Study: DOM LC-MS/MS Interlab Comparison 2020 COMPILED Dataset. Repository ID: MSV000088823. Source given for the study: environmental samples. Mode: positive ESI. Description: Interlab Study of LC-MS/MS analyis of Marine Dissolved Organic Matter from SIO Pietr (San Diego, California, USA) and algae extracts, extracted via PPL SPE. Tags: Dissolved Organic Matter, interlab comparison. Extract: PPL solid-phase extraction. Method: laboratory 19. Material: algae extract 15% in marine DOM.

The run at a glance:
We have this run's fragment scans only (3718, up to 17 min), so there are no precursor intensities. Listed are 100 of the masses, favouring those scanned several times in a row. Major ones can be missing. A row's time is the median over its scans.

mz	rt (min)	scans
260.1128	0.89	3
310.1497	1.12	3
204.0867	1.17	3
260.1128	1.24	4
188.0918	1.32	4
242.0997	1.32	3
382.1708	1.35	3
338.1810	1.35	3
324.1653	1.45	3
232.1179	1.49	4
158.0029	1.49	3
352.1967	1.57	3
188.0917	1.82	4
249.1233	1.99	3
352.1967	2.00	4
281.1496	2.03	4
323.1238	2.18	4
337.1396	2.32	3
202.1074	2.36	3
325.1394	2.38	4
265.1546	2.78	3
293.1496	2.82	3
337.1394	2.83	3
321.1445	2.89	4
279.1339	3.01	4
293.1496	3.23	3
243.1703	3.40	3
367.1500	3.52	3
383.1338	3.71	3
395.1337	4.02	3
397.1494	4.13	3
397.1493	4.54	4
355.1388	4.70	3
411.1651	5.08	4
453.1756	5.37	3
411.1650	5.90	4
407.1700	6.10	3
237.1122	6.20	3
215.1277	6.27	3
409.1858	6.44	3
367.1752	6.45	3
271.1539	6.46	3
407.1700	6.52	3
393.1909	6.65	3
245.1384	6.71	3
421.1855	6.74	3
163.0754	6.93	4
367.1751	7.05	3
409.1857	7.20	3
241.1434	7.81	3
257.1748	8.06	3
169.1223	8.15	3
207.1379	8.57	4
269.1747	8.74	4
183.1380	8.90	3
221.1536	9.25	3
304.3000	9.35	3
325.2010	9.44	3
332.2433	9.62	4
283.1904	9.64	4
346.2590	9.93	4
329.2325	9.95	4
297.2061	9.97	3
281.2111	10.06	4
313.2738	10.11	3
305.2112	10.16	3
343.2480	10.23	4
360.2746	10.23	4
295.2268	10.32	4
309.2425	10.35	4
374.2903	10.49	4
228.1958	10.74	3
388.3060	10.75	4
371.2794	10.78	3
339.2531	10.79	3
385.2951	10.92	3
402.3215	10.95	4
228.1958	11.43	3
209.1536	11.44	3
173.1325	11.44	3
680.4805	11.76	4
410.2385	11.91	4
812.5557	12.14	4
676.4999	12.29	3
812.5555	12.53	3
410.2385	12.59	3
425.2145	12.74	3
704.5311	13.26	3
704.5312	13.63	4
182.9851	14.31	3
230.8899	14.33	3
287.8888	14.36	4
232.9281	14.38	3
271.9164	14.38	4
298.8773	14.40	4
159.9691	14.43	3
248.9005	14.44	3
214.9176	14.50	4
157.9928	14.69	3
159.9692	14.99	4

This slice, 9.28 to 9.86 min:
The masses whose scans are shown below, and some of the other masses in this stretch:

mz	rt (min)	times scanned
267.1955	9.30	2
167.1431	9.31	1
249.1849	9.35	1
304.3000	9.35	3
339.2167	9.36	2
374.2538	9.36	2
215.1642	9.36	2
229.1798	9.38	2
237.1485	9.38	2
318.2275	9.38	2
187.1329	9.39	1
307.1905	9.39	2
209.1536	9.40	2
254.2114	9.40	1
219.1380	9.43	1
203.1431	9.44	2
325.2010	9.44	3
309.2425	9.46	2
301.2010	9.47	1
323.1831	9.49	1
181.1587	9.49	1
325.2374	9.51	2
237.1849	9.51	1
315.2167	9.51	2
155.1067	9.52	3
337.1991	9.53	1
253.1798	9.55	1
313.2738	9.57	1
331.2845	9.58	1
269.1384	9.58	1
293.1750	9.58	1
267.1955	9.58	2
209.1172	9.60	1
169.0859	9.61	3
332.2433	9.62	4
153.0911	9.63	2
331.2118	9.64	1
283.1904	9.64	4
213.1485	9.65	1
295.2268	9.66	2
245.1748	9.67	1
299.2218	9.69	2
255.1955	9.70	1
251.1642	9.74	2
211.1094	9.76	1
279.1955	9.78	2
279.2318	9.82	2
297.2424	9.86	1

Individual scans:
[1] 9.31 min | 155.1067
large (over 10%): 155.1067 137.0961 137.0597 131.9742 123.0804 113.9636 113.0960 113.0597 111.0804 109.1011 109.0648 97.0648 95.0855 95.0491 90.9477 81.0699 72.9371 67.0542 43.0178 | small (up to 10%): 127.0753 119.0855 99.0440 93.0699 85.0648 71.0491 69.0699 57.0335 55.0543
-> Ion C9H15O2+, likely [M+H]+ of C9H14O2; structure open. Confidence 0.83.
Assigned peaks:
  m/z 43.0178 C2H3O+
  m/z 55.0543 C4H7+
  m/z 57.0335 C3H5O+ (C6H10O lost)
  m/z 67.0542 C5H7+ (C4H8O2 lost)
  m/z 69.0699 C5H9+ (C4H6O2 lost)
  m/z 71.0491 C4H7O+ (C5H8O lost)
  m/z 81.0699 C6H9+ (C3H6O2 lost)
  m/z 85.0648 C5H9O+ (C4H6O lost)
  m/z 93.0699 C7H9+ (C2H6O2 lost)
  m/z 95.0491 C6H7O+ (C3H8O lost)
  m/z 95.0855 C7H11+ (C2H4O2 lost)
  m/z 97.0648 C6H9O+ (C3H6O lost)
  m/z 99.0440 C5H7O2+ (C4H8 lost)
  m/z 109.0648 C7H9O+ (C2H6O lost)
  m/z 109.1011 C8H13+ (CH2O2 lost)
  m/z 111.0804 C7H11O+ (C2H4O lost)
  m/z 113.0597 C6H9O2+ (C3H6 lost)
  m/z 113.0960 C7H13O+ (C2H2O lost)
  m/z 119.0855 C9H11+ (2 H2O lost)
  m/z 127.0753 C7H11O2+ (C2H4 lost)
  m/z 137.0961 C9H13O+ (H2O lost)
  m/z 155.1067 precursor

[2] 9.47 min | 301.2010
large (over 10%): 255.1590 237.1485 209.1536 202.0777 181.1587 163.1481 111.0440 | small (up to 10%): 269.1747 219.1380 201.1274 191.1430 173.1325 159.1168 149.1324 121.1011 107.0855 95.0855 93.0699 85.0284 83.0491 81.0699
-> Ion C16H29O5+, likely [M+H]+ of C16H28O5; structure open. Confidence 0.88.
Assigned peaks:
  m/z 81.0699 C6H9+
  m/z 83.0491 C5H7O+
  m/z 95.0855 C7H11+
  m/z 111.0440 C6H7O2+
  m/z 149.1324 C11H17+
  m/z 159.1168 C12H15+
  m/z 163.1481 C12H19+
  m/z 173.1325 C13H17+
  m/z 181.1587 C12H21O+
  m/z 191.1430 C13H19O+
  m/z 209.1536 C13H21O2+ (C3H8O3 lost)
  m/z 219.1380 C14H19O2+
  m/z 237.1485 C14H21O3+
  m/z 255.1590 C14H23O4+ (C2H6O lost)

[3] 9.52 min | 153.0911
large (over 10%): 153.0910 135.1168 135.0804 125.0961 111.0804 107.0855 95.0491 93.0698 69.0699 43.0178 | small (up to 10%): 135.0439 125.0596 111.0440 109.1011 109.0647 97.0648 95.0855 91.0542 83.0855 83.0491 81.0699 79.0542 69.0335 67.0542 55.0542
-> Composition C9H13O2+; not identified further. Confidence 0.99.
Assigned peaks:
  m/z 43.0178 C2H3O+
  m/z 67.0542 C5H7+ (C4H6O2 lost)
  m/z 69.0699 C5H9+ (C4H4O2 lost)
  m/z 79.0542 C6H7+ (C3H6O2 lost)
  m/z 81.0699 C6H9+ (C3H4O2 lost)
  m/z 83.0491 C5H7O+ (C4H6O lost)
  m/z 83.0855 C6H11+ (C3H2O2 lost)
  m/z 91.0542 C7H7+ (C2H6O2 lost)
  m/z 93.0698 C7H9+ (C2H4O2 lost)
  m/z 95.0491 C6H7O+ (C3H6O lost)
  m/z 95.0855 C7H11+ (C2H2O2 lost)
  m/z 97.0648 C6H9O+ (C3H4O lost)
  m/z 107.0855 C8H11+ (CH2O2 lost)
  m/z 109.0647 C7H9O+ (C2H4O lost)
  m/z 109.1011 C8H13+ (CO2 lost)
  m/z 111.0440 C6H7O2+ (C3H6 lost)
  m/z 111.0804 C7H11O+ (C2H2O lost)
  m/z 125.0596 C7H9O2+ (C2H4 lost)
  m/z 125.0961 C8H13O+ (CO lost)
  m/z 135.0804 C9H11O+ (H2O lost)
  m/z 153.0910 precursor

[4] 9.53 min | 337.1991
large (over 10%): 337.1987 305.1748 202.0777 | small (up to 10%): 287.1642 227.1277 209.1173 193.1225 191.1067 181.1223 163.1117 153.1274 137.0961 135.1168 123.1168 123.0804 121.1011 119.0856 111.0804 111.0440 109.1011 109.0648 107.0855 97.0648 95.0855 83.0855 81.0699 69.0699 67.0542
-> Ion C17H30NaO5+, likely [M+Na]+ of C17H30O5; structure open. Another ion of the same compound would help confirm this. Confidence 0.79.
Assigned peaks:
  m/z 67.0542 C5H7+
  m/z 69.0699 C5H9+
  m/z 81.0699 C6H9+
  m/z 83.0855 C6H11+
  m/z 95.0855 C7H11+
  m/z 97.0648 C6H9O+
  m/z 107.0855 C8H11+
  m/z 109.0648 C7H9O+
  m/z 109.1011 C8H13+
  m/z 111.0440 C6H7O2+
  m/z 111.0804 C7H11O+
  m/z 119.0856 C9H11+
  m/z 123.1168 C9H15+
  m/z 135.1168 C10H15+
  m/z 137.0961 C9H13O+
  m/z 153.1274 C10H17O+
  m/z 163.1117 C11H15O+
  m/z 181.1223 C11H17O2+
  m/z 193.1225 C12H17O2+
  m/z 209.1173 C12H17O3+
  m/z 227.1277 C12H19O4+
  m/z 337.1987 precursor

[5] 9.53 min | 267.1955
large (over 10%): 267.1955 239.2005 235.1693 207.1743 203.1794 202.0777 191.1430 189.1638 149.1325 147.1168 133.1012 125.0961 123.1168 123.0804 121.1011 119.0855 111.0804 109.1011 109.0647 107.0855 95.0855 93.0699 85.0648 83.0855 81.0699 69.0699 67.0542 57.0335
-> Composition C16H27O3+; not identified further. Confidence 1.00.
Assigned peaks:
  m/z 57.0335 C3H5O+
  m/z 67.0542 C5H7+
  m/z 69.0699 C5H9+
  m/z 81.0699 C6H9+
  m/z 83.0855 C6H11+
  m/z 85.0648 C5H9O+
  m/z 93.0699 C7H9+
  m/z 95.0855 C7H11+
  m/z 107.0855 C8H11+
  m/z 109.0647 C7H9O+
  m/z 109.1011 C8H13+
  m/z 111.0804 C7H11O+
  m/z 119.0855 C9H11+
  m/z 123.1168 C9H15+
  m/z 125.0961 C8H13O+
  m/z 133.1012 C10H13+
  m/z 147.1168 C11H15+
  m/z 149.1325 C11H17+
  m/z 189.1638 C14H21+ (C2H6O3 lost)
  m/z 191.1430 C13H19O+ (C3H8O2 lost)
  m/z 203.1794 C15H23+ (CH2O2 + H2O lost)
  m/z 207.1743 C14H23O+ (C2H4O2 lost)
  m/z 235.1693 C15H23O2+ (CH4O lost)
  m/z 239.2005 C15H27O2+ (CO lost)
  m/z 267.1955 precursor

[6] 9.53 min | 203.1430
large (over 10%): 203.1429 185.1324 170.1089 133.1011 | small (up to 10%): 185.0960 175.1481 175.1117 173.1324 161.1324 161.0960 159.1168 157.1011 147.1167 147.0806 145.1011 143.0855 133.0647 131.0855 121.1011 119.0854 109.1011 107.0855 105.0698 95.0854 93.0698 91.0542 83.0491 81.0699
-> Composition C14H19O+; not identified further. Confidence 1.00.
Assigned peaks:
  m/z 81.0699 C6H9+
  m/z 83.0491 C5H7O+
  m/z 91.0542 C7H7+
  m/z 95.0854 C7H11+
  m/z 105.0698 C8H9+ (C6H10O lost)
  m/z 107.0855 C8H11+ (C6H8O lost)
  m/z 109.1011 C8H13+ (C6H6O lost)
  m/z 119.0854 C9H11+ (C5H8O lost)
  m/z 131.0855 C10H11+ (C4H8O lost)
  m/z 133.0647 C9H9O+ (C5H10 lost)
  m/z 133.1011 C10H13+ (C4H6O lost)
  m/z 143.0855 C11H11+ (C3H8O lost)
  m/z 145.1011 C11H13+ (C3H6O lost)
  m/z 147.0806 C10H11O+ (C4H8 lost)
  m/z 147.1167 C11H15+ (C3H4O lost)
  m/z 157.1011 C12H13+ (C2H6O lost)
  m/z 159.1168 C12H15+ (C2H4O lost)
  m/z 161.0960 C11H13O+ (C3H6 lost)
  m/z 161.1324 C12H17+ (C2H2O lost)
  m/z 170.1089 C13H14+•
  m/z 173.1324 C13H17+ (CH2O lost)
  m/z 175.1117 C12H15O+ (C2H4 lost)
  m/z 175.1481 C13H19+ (CO lost)
  m/z 185.1324 C14H17+ (H2O lost)
  m/z 203.1429 precursor

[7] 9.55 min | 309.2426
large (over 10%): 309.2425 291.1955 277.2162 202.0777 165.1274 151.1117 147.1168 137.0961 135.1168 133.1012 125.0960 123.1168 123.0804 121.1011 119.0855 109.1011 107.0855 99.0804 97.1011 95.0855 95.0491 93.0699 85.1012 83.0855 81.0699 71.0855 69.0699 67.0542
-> Level 3: related to FA 18:3;O, with +CH2 (+14.0157 Da). Likely C19H32O3, observed as [M+H]+. Treat the relationship as a lead only.
Assigned peaks:
  m/z 67.0542 C5H7+
  m/z 69.0699 C5H9+
  m/z 71.0855 C5H11+
  m/z 81.0699 C6H9+
  m/z 83.0855 C6H11+
  m/z 85.1012 C6H13+
  m/z 93.0699 C7H9+
  m/z 95.0491 C6H7O+
  m/z 95.0855 C7H11+
  m/z 97.1011 C7H13+
  m/z 99.0804 C6H11O+
  m/z 107.0855 C8H11+
  m/z 109.1011 C8H13+
  m/z 119.0855 C9H11+
  m/z 123.1168 C9H15+
  m/z 125.0960 C8H13O+
  m/z 133.1012 C10H13+
  m/z 135.1168 C10H15+
  m/z 137.0961 C9H13O+
  m/z 147.1168 C11H15+
  m/z 151.1117 C10H15O+
  m/z 165.1274 C11H17O+
  m/z 277.2162 C18H29O2+ (CH4O lost)
  m/z 309.2425 precursor

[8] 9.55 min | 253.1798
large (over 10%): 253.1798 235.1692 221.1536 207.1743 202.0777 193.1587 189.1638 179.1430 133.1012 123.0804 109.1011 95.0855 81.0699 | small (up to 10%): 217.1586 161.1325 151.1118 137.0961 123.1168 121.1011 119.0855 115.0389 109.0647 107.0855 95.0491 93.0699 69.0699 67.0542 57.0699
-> Ion C15H25O3+, likely [M+H]+ of C15H24O3; structure open. Confidence 0.87.
Assigned peaks:
  m/z 57.0699 C4H9+
  m/z 67.0542 C5H7+
  m/z 69.0699 C5H9+
  m/z 81.0699 C6H9+
  m/z 93.0699 C7H9+
  m/z 95.0491 C6H7O+
  m/z 95.0855 C7H11+
  m/z 107.0855 C8H11+
  m/z 109.0647 C7H9O+
  m/z 109.1011 C8H13+
  m/z 115.0389 C5H7O3+
  m/z 119.0855 C9H11+
  m/z 123.1168 C9H15+
  m/z 133.1012 C10H13+
  m/z 137.0961 C9H13O+
  m/z 151.1118 C10H15O+
  m/z 161.1325 C12H17+ (C3H8O3 lost)
  m/z 179.1430 C12H19O+ (C3H6O2 lost)
  m/z 189.1638 C14H21+ (CH2O2 + H2O lost)
  m/z 193.1587 C13H21O+ (C2H4O2 lost)
  m/z 207.1743 C14H23O+ (CH2O2 lost)
  m/z 217.1586 C15H21O+ (2 H2O lost)
  m/z 221.1536 C14H21O2+ (CH4O lost)
  m/z 235.1692 C15H23O2+ (H2O lost)
  m/z 253.1798 precursor

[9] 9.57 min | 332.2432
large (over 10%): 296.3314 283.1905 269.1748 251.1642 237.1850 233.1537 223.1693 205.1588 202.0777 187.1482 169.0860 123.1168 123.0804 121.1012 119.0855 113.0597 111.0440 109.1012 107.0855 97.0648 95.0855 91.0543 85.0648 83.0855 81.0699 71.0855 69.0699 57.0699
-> Composition C17H34NO5+; not identified further. Confidence 0.90.
Assigned peaks:
  m/z 57.0699 C4H9+
  m/z 69.0699 C5H9+
  m/z 71.0855 C5H11+
  m/z 81.0699 C6H9+
  m/z 83.0855 C6H11+
  m/z 85.0648 C5H9O+
  m/z 91.0543 C7H7+
  m/z 95.0855 C7H11+
  m/z 97.0648 C6H9O+
  m/z 107.0855 C8H11+
  m/z 109.1012 C8H13+
  m/z 111.0440 C6H7O2+
  m/z 113.0597 C6H9O2+
  m/z 119.0855 C9H11+
  m/z 123.1168 C9H15+
  m/z 169.0860 C9H13O3+
  m/z 187.1482 C14H19+
  m/z 205.1588 C14H21O+
  m/z 223.1693 C14H23O2+
  m/z 233.1537 C15H21O2+
  m/z 237.1850 C15H25O2+
  m/z 251.1642 C15H23O3+
  m/z 269.1748 C15H25O4+
  m/z 283.1905 C16H27O4+

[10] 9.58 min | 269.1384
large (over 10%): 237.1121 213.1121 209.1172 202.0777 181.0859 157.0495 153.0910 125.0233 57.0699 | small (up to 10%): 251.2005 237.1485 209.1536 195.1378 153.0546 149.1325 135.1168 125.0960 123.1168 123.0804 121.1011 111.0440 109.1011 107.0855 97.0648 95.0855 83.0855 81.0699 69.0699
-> Ion C14H21O5+, likely [M+H]+ of C14H20O5; structure open. Confidence 0.91.
Assigned peaks:
  m/z 57.0699 C4H9+
  m/z 69.0699 C5H9+
  m/z 81.0699 C6H9+
  m/z 83.0855 C6H11+
  m/z 95.0855 C7H11+
  m/z 97.0648 C6H9O+
  m/z 107.0855 C8H11+
  m/z 109.1011 C8H13+
  m/z 111.0440 C6H7O2+
  m/z 123.1168 C9H15+
  m/z 125.0233 C6H5O3+
  m/z 125.0960 C8H13O+
  m/z 135.1168 C10H15+
  m/z 149.1325 C11H17+
  m/z 153.0546 C8H9O3+
  m/z 153.0910 C9H13O2+
  m/z 157.0495 C7H9O4+
  m/z 181.0859 C10H13O3+ (C4H8O2 lost)
  m/z 195.1378 C12H19O2+ (C2H2O3 lost)
  m/z 209.1172 C12H17O3+ (C2H4O2 lost)
  m/z 213.1121 C11H17O4+ (C3H4O lost)
  m/z 237.1121 C13H17O4+ (CH4O lost)

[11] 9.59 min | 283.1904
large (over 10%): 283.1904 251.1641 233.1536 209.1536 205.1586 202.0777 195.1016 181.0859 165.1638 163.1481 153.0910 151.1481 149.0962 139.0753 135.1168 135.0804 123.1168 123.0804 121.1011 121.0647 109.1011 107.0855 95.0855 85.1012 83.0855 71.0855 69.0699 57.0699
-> Composition C16H27O4+; not identified further. Confidence 0.99.
Assigned peaks:
  m/z 57.0699 C4H9+
  m/z 69.0699 C5H9+
  m/z 71.0855 C5H11+
  m/z 83.0855 C6H11+
  m/z 85.1012 C6H13+
  m/z 95.0855 C7H11+
  m/z 107.0855 C8H11+
  m/z 109.1011 C8H13+
  m/z 121.0647 C8H9O+
  m/z 123.1168 C9H15+
  m/z 135.0804 C9H11O+
  m/z 135.1168 C10H15+
  m/z 139.0753 C8H11O2+
  m/z 149.0962 C10H13O+
  m/z 151.1481 C11H19+
  m/z 153.0910 C9H13O2+
  m/z 163.1481 C12H19+
  m/z 165.1638 C12H21+
  m/z 181.0859 C10H13O3+
  m/z 195.1016 C11H15O3+ (C5H12O lost)
  m/z 205.1586 C14H21O+ (C2H6O3 lost)
  m/z 209.1536 C13H21O2+ (C3H6O2 lost)
  m/z 233.1536 C15H21O2+
  m/z 251.1641 C15H23O3+ (CH4O lost)
  m/z 283.1904 precursor

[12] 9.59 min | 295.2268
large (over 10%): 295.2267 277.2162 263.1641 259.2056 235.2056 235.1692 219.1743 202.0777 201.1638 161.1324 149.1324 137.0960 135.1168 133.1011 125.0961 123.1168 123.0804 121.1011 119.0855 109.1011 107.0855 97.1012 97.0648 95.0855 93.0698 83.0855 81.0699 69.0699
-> Composition C18H31O3+; not identified further. Confidence 1.00.
Assigned peaks:
  m/z 69.0699 C5H9+
  m/z 81.0699 C6H9+
  m/z 83.0855 C6H11+
  m/z 93.0698 C7H9+
  m/z 95.0855 C7H11+
  m/z 97.0648 C6H9O+
  m/z 97.1012 C7H13+
  m/z 107.0855 C8H11+
  m/z 109.1011 C8H13+
  m/z 119.0855 C9H11+
  m/z 123.1168 C9H15+
  m/z 125.0961 C8H13O+
  m/z 133.1011 C10H13+
  m/z 135.1168 C10H15+
  m/z 137.0960 C9H13O+
  m/z 149.1324 C11H17+
  m/z 161.1324 C12H17+
  m/z 201.1638 C15H21+
  m/z 219.1743 C15H23O+ (C3H8O2 lost)
  m/z 235.1692 C15H23O2+ (C3H8O lost)
  m/z 235.2056 C16H27O+ (C2H4O2 lost)
  m/z 259.2056 C18H27O+ (2 H2O lost)
  m/z 277.2162 C18H29O2+ (H2O lost)
  m/z 295.2267 precursor

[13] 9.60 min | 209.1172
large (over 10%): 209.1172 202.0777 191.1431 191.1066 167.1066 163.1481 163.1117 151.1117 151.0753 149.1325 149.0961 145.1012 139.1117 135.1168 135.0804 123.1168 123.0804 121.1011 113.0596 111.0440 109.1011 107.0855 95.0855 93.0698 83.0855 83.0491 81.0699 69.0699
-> Composition C12H17O3+; not identified further. Confidence 1.00.
Assigned peaks:
  m/z 69.0699 C5H9+
  m/z 81.0699 C6H9+
  m/z 83.0491 C5H7O+
  m/z 83.0855 C6H11+
  m/z 93.0698 C7H9+
  m/z 95.0855 C7H11+
  m/z 107.0855 C8H11+
  m/z 109.1011 C8H13+
  m/z 111.0440 C6H7O2+ (C6H10O lost)
  m/z 113.0596 C6H9O2+ (C6H8O lost)
  m/z 123.1168 C9H15+ (C3H2O3 lost)
  m/z 135.0804 C9H11O+ (C3H6O2 lost)
  m/z 135.1168 C10H15+ (C2H2O3 lost)
  m/z 139.1117 C9H15O+ (C3H2O2 lost)
  m/z 145.1012 C11H13+ (CH2O2 + H2O lost)
  m/z 149.0961 C10H13O+ (C2H4O2 lost)
  m/z 151.0753 C9H11O2+ (C3H6O lost)
  m/z 151.1117 C10H15O+ (C2H2O2 lost)
  m/z 163.1117 C11H15O+ (CH2O2 lost)
  m/z 167.1066 C10H15O2+ (C2H2O lost)
  m/z 191.1066 C12H15O2+ (H2O lost)
  m/z 209.1172 precursor

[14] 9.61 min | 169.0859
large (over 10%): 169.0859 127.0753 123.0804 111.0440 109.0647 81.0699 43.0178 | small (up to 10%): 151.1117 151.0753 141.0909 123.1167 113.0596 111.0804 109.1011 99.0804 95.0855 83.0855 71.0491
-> Composition C9H13O3+; not identified further. Confidence 1.00.
Assigned peaks:
  m/z 43.0178 C2H3O+
  m/z 81.0699 C6H9+ (C3H4O3 lost)
  m/z 95.0855 C7H11+ (C2H2O3 lost)
  m/z 99.0804 C6H11O+ (C3H2O2 lost)
  m/z 109.0647 C7H9O+ (C2H4O2 lost)
  m/z 111.0440 C6H7O2+ (C3H6O lost)
  m/z 127.0753 C7H11O2+ (C2H2O lost)
  m/z 151.0753 C9H11O2+ (H2O lost)
  m/z 169.0859 precursor

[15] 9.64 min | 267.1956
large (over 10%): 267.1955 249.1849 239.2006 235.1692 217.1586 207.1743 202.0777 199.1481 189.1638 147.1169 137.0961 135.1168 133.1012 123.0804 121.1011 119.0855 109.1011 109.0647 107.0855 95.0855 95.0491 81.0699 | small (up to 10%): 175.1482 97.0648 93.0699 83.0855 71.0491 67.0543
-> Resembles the [M+H]+ spectrum of Methyl jasmonate (CCC=CCC1C(=O)CCC1CC(=O)OC, m/z 225.1485); the precursor differs by +C3H6. Ion C16H27O3+, neutral C16H26O3. The formula is firmer than the structure.
Assigned peaks:
  m/z 67.0543 C5H7+
  m/z 81.0699 C6H9+
  m/z 83.0855 C6H11+
  m/z 93.0699 C7H9+
  m/z 95.0491 C6H7O+
  m/z 95.0855 C7H11+
  m/z 97.0648 C6H9O+
  m/z 107.0855 C8H11+
  m/z 109.0647 C7H9O+
  m/z 109.1011 C8H13+
  m/z 119.0855 C9H11+
  m/z 133.1012 C10H13+
  m/z 135.1168 C10H15+
  m/z 137.0961 C9H13O+
  m/z 147.1169 C11H15+
  m/z 175.1482 C13H19+ (C3H8O3 lost)
  m/z 189.1638 C14H21+ (C2H6O3 lost)
  m/z 207.1743 C14H23O+ (C2H4O2 lost)
  m/z 217.1586 C15H21O+
  m/z 235.1692 C15H23O2+ (CH4O lost)
  m/z 249.1849 C16H25O2+ (H2O lost)
  m/z 267.1955 precursor

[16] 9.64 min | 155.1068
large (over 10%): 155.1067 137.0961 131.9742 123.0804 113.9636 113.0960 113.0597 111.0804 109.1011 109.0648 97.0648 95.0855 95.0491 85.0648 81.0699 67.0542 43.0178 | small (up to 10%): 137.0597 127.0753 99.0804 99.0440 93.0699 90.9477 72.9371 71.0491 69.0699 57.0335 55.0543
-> Composition C9H15O2+; not identified further. Confidence 1.00.
Assigned peaks:
  m/z 43.0178 C2H3O+
  m/z 55.0543 C4H7+
  m/z 57.0335 C3H5O+ (C6H10O lost)
  m/z 67.0542 C5H7+ (C4H8O2 lost)
  m/z 69.0699 C5H9+ (C4H6O2 lost)
  m/z 71.0491 C4H7O+ (C5H8O lost)
  m/z 81.0699 C6H9+ (C3H6O2 lost)
  m/z 85.0648 C5H9O+ (C4H6O lost)
  m/z 93.0699 C7H9+ (C2H6O2 lost)
  m/z 95.0491 C6H7O+ (C3H8O lost)
  m/z 95.0855 C7H11+ (C2H4O2 lost)
  m/z 97.0648 C6H9O+ (C3H6O lost)
  m/z 99.0440 C5H7O2+ (C4H8 lost)
  m/z 99.0804 C6H11O+ (C3H4O lost)
  m/z 109.0648 C7H9O+ (C2H6O lost)
  m/z 109.1011 C8H13+ (CH2O2 lost)
  m/z 111.0804 C7H11O+ (C2H4O lost)
  m/z 113.0597 C6H9O2+ (C3H6 lost)
  m/z 113.0960 C7H13O+ (C2H2O lost)
  m/z 127.0753 C7H11O2+ (C2H4 lost)
  m/z 137.0961 C9H13O+ (H2O lost)
  m/z 155.1067 precursor

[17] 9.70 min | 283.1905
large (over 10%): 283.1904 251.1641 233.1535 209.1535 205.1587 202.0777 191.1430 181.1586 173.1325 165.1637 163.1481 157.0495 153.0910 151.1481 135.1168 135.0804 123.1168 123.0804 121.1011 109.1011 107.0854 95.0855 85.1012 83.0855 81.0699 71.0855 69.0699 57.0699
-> Composition C16H27O4+; not identified further. Confidence 1.00.
Assigned peaks:
  m/z 57.0699 C4H9+
  m/z 69.0699 C5H9+
  m/z 71.0855 C5H11+
  m/z 81.0699 C6H9+
  m/z 83.0855 C6H11+
  m/z 85.1012 C6H13+
  m/z 95.0855 C7H11+
  m/z 107.0854 C8H11+
  m/z 109.1011 C8H13+
  m/z 123.1168 C9H15+
  m/z 135.0804 C9H11O+
  m/z 135.1168 C10H15+
  m/z 151.1481 C11H19+
  m/z 153.0910 C9H13O2+
  m/z 157.0495 C7H9O4+
  m/z 163.1481 C12H19+
  m/z 165.1637 C12H21+
  m/z 173.1325 C13H17+
  m/z 181.1586 C12H21O+
  m/z 191.1430 C13H19O+ (C3H8O3 lost)
  m/z 205.1587 C14H21O+ (C2H6O3 lost)
  m/z 209.1535 C13H21O2+ (C3H6O2 lost)
  m/z 233.1535 C15H21O2+
  m/z 251.1641 C15H23O3+ (CH4O lost)
  m/z 283.1904 precursor

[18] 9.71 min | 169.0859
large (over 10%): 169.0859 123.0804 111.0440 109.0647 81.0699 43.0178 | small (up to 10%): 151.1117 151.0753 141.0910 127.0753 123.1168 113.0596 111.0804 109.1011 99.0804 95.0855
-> Composition C9H13O3+; not identified further. Confidence 1.00.
Assigned peaks:
  m/z 43.0178 C2H3O+
  m/z 81.0699 C6H9+ (C3H4O3 lost)
  m/z 95.0855 C7H11+ (C2H2O3 lost)
  m/z 99.0804 C6H11O+ (C3H2O2 lost)
  m/z 109.0647 C7H9O+ (C2H4O2 lost)
  m/z 111.0440 C6H7O2+ (C3H6O lost)
  m/z 127.0753 C7H11O2+ (C2H2O lost)
  m/z 141.0910 C8H13O2+ (CO lost)
  m/z 151.0753 C9H11O2+ (H2O lost)
  m/z 169.0859 precursor

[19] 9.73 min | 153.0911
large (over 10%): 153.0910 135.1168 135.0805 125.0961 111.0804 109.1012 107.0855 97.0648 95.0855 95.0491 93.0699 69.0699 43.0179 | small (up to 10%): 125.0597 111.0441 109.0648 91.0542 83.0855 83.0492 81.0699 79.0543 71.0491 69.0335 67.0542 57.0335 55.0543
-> Composition C9H13O2+; not identified further. Confidence 0.99.
Assigned peaks:
  m/z 43.0179 C2H3O+
  m/z 55.0543 C4H7+ (C5H6O2 lost)
  m/z 57.0335 C3H5O+ (C6H8O lost)
  m/z 67.0542 C5H7+ (C4H6O2 lost)
  m/z 69.0699 C5H9+ (C4H4O2 lost)
  m/z 79.0543 C6H7+ (C3H6O2 lost)
  m/z 81.0699 C6H9+ (C3H4O2 lost)
  m/z 83.0492 C5H7O+ (C4H6O lost)
  m/z 83.0855 C6H11+ (C3H2O2 lost)
  m/z 91.0542 C7H7+ (C2H6O2 lost)
  m/z 93.0699 C7H9+ (C2H4O2 lost)
  m/z 95.0491 C6H7O+ (C3H6O lost)
  m/z 95.0855 C7H11+ (C2H2O2 lost)
  m/z 97.0648 C6H9O+ (C3H4O lost)
  m/z 107.0855 C8H11+ (CH2O2 lost)
  m/z 109.0648 C7H9O+ (C2H4O lost)
  m/z 109.1012 C8H13+ (CO2 lost)
  m/z 111.0441 C6H7O2+ (C3H6 lost)
  m/z 111.0804 C7H11O+ (C2H2O lost)
  m/z 125.0597 C7H9O2+ (C2H4 lost)
  m/z 125.0961 C8H13O+ (CO lost)
  m/z 135.0805 C9H11O+ (H2O lost)
  m/z 153.0910 precursor

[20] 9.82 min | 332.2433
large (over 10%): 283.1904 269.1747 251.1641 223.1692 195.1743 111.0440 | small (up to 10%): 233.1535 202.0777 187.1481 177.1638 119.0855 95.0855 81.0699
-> Ion C17H34NO5+, likely [M+NH4]+ of C17H30O5; structure open. Confidence 0.98.
Assigned peaks:
  m/z 95.0855 C7H11+
  m/z 111.0440 C6H7O2+
  m/z 177.1638 C13H21+
  m/z 195.1743 C13H23O+
  m/z 223.1692 C14H23O2+
  m/z 251.1641 C15H23O3+
  m/z 269.1747 C15H25O4+
  m/z 283.1904 C16H27O4+

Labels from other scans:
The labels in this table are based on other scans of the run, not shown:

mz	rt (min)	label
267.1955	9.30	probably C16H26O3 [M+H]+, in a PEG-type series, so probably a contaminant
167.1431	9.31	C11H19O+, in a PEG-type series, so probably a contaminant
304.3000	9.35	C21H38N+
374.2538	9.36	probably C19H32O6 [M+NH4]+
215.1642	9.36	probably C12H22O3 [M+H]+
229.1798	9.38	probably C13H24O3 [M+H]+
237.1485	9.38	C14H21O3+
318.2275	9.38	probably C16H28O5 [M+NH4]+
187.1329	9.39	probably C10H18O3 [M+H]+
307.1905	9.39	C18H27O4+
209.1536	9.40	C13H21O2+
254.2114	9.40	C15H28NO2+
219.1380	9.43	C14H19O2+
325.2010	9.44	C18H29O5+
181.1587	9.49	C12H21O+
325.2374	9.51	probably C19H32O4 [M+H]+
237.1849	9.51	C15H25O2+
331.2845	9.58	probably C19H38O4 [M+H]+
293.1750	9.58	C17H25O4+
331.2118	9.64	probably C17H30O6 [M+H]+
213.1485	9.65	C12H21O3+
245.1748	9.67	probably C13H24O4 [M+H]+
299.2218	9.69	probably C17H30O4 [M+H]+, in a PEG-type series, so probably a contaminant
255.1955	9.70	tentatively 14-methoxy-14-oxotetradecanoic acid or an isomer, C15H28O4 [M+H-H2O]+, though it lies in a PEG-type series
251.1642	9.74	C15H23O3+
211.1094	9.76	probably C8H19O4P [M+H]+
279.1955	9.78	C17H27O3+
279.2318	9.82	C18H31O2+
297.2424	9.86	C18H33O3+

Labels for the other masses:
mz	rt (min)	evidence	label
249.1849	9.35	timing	probably [M+H-H2O]+ of the molecule that gives 267.1955 (C16H26O3), in a PEG-type series, so probably a contaminant
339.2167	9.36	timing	probably [M+H-H2O]+ of the molecule that gives 374.2538 (C19H32O6)
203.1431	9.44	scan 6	C14H19O+
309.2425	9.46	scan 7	probably C19H32O3 [M+H]+
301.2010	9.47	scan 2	probably C16H28O5 [M+H]+
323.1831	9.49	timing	probably [M+Na]+ of the molecule that gives 301.2010 (C16H28O5)
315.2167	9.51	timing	probably [M+H]+ of the molecule that gives 337.1991 (C17H30O5)
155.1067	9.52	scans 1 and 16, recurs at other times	probably C9H14O2 [M+H]+ (perhaps background, or a peak's tail)
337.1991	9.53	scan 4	probably C17H30O5 [M+Na]+
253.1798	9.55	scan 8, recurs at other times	probably C15H24O3 [M+H]+ (perhaps background, or a peak's tail)
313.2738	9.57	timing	probably [M+H-H2O]+ of the molecule that gives 331.2845 (C19H38O4)
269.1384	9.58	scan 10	probably C14H20O5 [M+H]+
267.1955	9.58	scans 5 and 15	probably C16H26O3 [M+H]+, in a PEG-type series, so probably a contaminant
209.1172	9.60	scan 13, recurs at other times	C12H17O3+ (perhaps background, or a peak's tail)
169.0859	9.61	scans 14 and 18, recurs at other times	C9H13O3+ (perhaps background, or a peak's tail)
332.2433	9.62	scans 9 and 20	probably C17H30O5 [M+NH4]+
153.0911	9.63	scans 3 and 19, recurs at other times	C9H13O2+ (perhaps background, or a peak's tail)
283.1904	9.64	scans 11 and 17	C16H27O4+
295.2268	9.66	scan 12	C18H31O3+

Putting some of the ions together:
- At 9.30 min, 2 masses probably come from one molecule, C16H26O3, in a PEG-type series, so probably a contaminant: 267.1955 [M+H]+ and 249.1849 [M+H-H2O]+.
- At 9.36 min, 2 masses probably come from one molecule, C19H32O6: 374.2538 [M+NH4]+ and 339.2167 [M+H-H2O]+.
- At 9.47 min, 2 masses probably come from one molecule, C16H28O5: 301.2010 [M+H]+ and 323.1831 [M+Na]+.
- At 9.53 min, 2 masses probably come from one molecule, C17H30O5: 337.1991 [M+Na]+ and 315.2167 [M+H]+.
- At 9.58 min, 2 masses probably come from one molecule, C19H38O4: 331.2845 [M+H]+ and 313.2738 [M+H-H2O]+.